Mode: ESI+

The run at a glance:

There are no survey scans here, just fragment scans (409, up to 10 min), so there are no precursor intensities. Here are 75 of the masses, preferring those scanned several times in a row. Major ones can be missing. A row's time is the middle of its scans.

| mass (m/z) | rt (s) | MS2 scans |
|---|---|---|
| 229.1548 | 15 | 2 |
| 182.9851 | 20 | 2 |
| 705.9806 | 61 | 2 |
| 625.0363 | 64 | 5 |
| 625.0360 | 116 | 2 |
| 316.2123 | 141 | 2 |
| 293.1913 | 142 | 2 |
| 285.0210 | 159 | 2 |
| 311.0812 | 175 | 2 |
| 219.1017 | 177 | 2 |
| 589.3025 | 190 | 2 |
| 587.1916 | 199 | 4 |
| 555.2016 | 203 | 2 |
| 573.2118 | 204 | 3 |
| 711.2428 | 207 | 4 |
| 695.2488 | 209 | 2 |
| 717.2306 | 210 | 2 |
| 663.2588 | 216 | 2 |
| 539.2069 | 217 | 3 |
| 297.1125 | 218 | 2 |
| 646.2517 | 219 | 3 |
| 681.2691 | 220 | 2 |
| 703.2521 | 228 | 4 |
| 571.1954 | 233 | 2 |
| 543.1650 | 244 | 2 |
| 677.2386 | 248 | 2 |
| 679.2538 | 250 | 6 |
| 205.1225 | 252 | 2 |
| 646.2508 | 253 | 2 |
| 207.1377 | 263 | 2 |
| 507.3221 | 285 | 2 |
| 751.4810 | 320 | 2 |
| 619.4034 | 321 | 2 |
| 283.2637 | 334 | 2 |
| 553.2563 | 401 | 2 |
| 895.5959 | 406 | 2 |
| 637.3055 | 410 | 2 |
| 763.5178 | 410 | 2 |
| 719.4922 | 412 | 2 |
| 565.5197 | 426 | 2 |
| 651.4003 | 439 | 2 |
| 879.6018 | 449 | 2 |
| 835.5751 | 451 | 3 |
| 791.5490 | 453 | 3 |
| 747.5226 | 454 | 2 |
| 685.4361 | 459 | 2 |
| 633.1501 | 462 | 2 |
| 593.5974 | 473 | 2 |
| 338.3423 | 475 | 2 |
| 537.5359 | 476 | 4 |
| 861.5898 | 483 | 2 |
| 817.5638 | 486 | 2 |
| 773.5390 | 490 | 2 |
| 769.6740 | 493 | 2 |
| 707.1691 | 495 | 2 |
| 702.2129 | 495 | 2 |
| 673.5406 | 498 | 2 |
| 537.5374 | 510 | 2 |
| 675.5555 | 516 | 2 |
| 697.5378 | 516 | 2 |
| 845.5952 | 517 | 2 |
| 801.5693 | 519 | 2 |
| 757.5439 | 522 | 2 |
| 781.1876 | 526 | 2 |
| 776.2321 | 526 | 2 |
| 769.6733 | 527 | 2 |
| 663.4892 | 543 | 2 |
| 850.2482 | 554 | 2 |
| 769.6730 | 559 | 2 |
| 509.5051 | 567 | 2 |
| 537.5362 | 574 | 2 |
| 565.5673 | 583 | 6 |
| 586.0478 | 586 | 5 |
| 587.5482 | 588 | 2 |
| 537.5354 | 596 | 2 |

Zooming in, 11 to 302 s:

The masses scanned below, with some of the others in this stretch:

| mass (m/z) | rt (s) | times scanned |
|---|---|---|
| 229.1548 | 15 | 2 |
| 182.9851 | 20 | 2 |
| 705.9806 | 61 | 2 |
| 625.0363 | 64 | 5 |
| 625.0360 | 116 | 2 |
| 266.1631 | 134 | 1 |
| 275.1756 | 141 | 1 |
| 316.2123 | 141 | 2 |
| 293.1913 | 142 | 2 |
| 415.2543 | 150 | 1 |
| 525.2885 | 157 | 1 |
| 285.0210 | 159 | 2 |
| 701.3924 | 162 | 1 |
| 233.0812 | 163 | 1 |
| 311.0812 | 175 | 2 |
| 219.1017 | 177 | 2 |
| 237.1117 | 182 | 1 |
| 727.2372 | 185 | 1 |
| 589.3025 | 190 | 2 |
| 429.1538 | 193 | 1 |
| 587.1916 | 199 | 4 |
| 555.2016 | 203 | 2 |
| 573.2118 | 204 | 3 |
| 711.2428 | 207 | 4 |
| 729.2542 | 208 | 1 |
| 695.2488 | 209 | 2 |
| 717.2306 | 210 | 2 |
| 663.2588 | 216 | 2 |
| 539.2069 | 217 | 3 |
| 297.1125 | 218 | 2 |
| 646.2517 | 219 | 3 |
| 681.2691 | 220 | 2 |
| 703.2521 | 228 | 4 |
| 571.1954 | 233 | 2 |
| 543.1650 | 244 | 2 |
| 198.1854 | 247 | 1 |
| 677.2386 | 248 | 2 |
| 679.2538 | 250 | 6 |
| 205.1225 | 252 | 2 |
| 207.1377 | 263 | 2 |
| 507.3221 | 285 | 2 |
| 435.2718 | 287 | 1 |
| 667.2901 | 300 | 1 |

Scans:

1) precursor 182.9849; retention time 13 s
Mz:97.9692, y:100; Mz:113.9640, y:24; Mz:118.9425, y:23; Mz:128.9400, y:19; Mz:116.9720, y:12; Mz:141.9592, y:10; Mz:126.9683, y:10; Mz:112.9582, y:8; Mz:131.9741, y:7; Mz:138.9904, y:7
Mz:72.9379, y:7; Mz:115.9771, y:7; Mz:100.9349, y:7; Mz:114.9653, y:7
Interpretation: Reads as inorganic or metal-containing ion. Estimated probability 0.80.

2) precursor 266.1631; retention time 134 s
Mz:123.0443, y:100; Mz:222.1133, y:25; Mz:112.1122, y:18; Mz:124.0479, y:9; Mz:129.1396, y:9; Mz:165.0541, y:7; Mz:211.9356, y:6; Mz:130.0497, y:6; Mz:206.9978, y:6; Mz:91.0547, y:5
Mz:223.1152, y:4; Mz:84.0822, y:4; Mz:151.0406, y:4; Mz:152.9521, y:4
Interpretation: By mass alone: 112.1122 C7H14N+, 91.0547 C7H7+.

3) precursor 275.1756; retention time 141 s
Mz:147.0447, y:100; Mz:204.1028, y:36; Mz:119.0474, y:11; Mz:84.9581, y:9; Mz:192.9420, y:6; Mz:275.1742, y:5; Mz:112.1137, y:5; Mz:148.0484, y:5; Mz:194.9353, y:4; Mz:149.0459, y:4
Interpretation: Ranked ion formulas (unconfirmed): C16H23N2O2+ 0.45.

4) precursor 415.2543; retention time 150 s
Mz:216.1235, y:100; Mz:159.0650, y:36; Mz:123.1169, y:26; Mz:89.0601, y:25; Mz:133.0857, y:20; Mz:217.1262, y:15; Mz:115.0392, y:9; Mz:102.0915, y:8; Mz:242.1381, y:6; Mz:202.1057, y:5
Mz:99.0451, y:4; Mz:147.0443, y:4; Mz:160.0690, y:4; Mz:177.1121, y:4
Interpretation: The ion is C18H39O10+. Some main peaks are unassigned, so the spectrum may be mixed.

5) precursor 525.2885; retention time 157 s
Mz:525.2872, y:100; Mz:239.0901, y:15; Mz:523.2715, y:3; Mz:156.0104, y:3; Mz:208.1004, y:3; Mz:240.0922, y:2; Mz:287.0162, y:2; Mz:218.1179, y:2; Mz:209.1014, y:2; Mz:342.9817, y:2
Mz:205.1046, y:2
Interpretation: Best ion formula, uncertain: C22H46NaO12+. This ion alone may not settle the call.

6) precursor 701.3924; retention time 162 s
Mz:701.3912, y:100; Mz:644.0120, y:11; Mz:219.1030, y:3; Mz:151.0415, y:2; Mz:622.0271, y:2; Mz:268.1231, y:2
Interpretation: The ion is C30H62NaO16+. This ion alone may not settle the call.

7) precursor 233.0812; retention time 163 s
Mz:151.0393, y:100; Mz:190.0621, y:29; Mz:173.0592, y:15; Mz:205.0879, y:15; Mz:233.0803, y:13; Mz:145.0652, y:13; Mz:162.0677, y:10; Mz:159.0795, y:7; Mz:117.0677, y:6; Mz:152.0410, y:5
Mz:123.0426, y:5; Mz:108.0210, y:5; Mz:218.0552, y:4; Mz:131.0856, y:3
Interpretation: Likely formula C13H12O4 ([M+H]+, ion C13H13O4+). Estimated probability 0.78.
Ranked candidates for C13H12O4 [M+H]+:
0.29 6-hydroxy-7-methoxy-2,3-dimethylnaphthalene-1,4-dione, COc1cc2c(cc1O)C(=O)C(C)=C(C)C2=O
0.09 5-hydroxy-7-methoxy-2,3-dimethylnaphthalene-1,4-dione, COc1cc(O)c2c(c1)C(=O)C(C)=C(C)C2=O
0.04 CCC1=CC(=O)c2cc(OC)c(O)cc2C1=O (in silico)
0.03 COc1ccc2c(c1O)C(=O)C(C)=C(C)C2=O (in silico)
0.55 something else
Assigned peaks:
233.0803 precursor
190.0621 C11H10O3+•
173.0592 C11H9O2+ (loss of C2H4O2)
151.0393 C8H7O3+ (loss of C5H6O)
145.0652 C10H9O+ (loss of C3H4O3)

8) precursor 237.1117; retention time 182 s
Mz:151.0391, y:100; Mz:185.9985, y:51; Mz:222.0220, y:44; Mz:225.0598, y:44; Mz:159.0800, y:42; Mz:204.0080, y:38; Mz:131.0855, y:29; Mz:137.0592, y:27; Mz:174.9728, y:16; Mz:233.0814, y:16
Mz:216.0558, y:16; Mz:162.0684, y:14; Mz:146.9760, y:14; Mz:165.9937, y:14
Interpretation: Likely formula C13H16O4 ([M+H]+, ion C13H17O4+). Some main peaks are unassigned, so the spectrum may be mixed.

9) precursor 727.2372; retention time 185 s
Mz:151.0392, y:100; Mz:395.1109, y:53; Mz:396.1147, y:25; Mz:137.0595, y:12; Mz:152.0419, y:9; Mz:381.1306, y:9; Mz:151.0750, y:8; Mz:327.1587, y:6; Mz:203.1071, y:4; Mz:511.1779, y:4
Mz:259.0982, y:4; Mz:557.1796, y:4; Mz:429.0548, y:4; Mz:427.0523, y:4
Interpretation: Not annotated.

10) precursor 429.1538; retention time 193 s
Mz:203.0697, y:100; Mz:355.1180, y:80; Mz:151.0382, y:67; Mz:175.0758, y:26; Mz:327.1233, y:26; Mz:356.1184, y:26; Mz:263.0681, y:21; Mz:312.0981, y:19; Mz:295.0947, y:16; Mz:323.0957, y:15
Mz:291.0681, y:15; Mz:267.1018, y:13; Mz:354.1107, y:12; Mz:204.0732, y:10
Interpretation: Best ion formula, uncertain: C23H25O8+. Estimated probability 0.84.
Assigned peaks:
355.1180 C20H19O6+ (loss of C3H6O2)
354.1107 C20H18O6+•
327.1233 C19H19O5+
267.1018 C17H15O3+
203.0697 C12H11O3+
175.0758 C11H11O2+
151.0382 C8H7O3+

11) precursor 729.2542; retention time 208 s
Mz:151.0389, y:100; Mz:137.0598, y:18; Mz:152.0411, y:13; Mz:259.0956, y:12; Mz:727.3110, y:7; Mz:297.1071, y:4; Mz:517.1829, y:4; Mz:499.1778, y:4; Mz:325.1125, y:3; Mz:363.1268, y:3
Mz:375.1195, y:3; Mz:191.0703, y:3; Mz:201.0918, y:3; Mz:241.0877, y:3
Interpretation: Likely formula C40H40O13 ([M+H]+, ion C40H41O13+). Estimated probability 0.85.
Assigned peaks:
151.0389 C8H7O3+
137.0598 C8H9O2+

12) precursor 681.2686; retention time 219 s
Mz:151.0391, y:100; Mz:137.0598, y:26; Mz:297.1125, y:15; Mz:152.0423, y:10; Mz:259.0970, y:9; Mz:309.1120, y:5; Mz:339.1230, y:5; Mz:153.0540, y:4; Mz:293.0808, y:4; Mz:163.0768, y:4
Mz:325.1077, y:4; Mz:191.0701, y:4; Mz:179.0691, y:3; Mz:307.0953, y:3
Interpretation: Tentatively Ramonanin B, (rel)-, C=C1C(c2ccc(O)c(OC)c2)OC(c2ccc(O)c(OC)c2)C12CCC1=C(C2)C(c2ccc(O)c(OC)c2)OC1c1ccc(O)c(OC)c1 (C40H40O10, [M+H]+). Estimated probability 0.68.
Ranked candidates for C40H40O10 [M+H]+:
0.68 Ramonanin B, (rel)-, C=C1C(c2ccc(O)c(OC)c2)OC(c2ccc(O)c(OC)c2)C12CCC1=C(C2)C(c2ccc(O)c(OC)c2)OC1c1ccc(O)c(OC)c1
0.32 something else
Assigned peaks:
339.1230 C20H19O5+
309.1120 C19H17O4+
297.1125 C18H17O4+
259.0970 C15H15O4+
153.0540 C8H9O3+
151.0391 C8H7O3+
137.0598 C8H9O2+

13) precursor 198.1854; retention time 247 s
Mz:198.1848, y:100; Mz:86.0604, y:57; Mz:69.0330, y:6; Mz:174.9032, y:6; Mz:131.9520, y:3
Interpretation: Tentatively N-Octyl-2-pyrrolidone, CCCCCCCCN1CCCC1=O (C12H23NO, [M+H]+). Estimated probability 0.61.
Ranked candidates for C12H23NO [M+H]+:
0.61 N-Octyl-2-pyrrolidone, CCCCCCCCN1CCCC1=O
0.05 1-(2-ethylhexyl)pyrrolidin-2-one, CCCCC(CC)CN1CCCC1=O
0.34 something else
Assigned peaks:
198.1848 precursor
86.0604 C4H8NO+
69.0330 C4H5O+

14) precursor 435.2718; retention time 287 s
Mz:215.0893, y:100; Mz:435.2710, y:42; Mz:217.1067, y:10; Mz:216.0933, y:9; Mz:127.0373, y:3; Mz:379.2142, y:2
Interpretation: Best ion formula, uncertain: C23H40NaO6+. This ion alone may not settle the call. Estimated probability 0.55.
Assigned peaks:
435.2710 precursor
217.1067 C10H17O5+
215.0893 C8H16NaO5+

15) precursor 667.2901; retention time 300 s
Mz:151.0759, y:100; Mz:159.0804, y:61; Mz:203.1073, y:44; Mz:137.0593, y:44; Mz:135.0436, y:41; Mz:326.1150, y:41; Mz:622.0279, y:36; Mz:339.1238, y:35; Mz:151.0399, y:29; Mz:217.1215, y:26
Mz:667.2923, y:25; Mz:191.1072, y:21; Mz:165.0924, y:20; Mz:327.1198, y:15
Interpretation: By mass alone: 151.0759 C9H11O2+.

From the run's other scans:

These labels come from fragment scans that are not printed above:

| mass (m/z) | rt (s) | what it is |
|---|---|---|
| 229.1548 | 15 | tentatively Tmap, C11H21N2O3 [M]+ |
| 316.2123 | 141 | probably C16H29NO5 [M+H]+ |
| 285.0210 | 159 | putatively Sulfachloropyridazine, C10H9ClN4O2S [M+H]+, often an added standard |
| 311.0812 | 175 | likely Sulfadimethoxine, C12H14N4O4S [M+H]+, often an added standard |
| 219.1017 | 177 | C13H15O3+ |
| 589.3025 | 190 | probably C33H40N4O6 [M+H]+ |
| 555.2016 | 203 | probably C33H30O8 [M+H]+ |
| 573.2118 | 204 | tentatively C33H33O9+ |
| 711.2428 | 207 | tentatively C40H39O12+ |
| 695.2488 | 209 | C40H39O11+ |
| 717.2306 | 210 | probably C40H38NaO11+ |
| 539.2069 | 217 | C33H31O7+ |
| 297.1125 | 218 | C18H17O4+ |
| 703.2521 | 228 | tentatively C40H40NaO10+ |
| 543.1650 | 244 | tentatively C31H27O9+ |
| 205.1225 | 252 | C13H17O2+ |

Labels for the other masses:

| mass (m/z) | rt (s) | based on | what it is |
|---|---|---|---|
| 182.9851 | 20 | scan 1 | probably an inorganic or metal-containing ion |
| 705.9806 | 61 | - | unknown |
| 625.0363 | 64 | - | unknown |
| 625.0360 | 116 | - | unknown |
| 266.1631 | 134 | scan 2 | unknown |
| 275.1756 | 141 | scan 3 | unknown |
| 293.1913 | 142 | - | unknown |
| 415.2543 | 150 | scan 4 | probably C18H39O10+ (the spectrum may be mixed) |
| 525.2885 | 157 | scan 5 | tentatively C22H46NaO12+ |
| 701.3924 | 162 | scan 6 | probably C30H62NaO16+ |
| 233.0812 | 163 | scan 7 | probably C13H12O4 [M+H]+ |
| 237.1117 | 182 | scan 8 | probably C13H16O4 [M+H]+ (the spectrum may be mixed) |
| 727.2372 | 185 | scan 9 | unknown |
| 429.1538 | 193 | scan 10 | tentatively C23H25O8+ |
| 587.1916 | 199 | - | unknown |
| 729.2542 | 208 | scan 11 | probably C40H40O13 [M+H]+ |
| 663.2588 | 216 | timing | probably [M+H-H2O]+ of the molecule that gives 681.2691 (tentatively Ramonanin B, (rel)-) |
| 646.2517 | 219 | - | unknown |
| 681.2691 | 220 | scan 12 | tentatively Ramonanin B, (rel)-, C40H40O10 [M+H]+ |
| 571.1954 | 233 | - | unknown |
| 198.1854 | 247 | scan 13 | tentatively N-Octyl-2-pyrrolidone, C12H23NO [M+H]+, usually a lab contaminant |
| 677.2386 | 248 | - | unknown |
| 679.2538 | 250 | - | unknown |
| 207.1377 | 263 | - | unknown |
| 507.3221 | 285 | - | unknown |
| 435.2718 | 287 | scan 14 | tentatively C23H40NaO6+ |
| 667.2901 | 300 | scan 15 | unknown |

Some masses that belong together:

- At 220 s, 2 masses probably come from one molecule, tentatively Ramonanin B, (rel)- (C40H40O10): 681.2691 [M+H]+ and 663.2588 [M+H-H2O]+.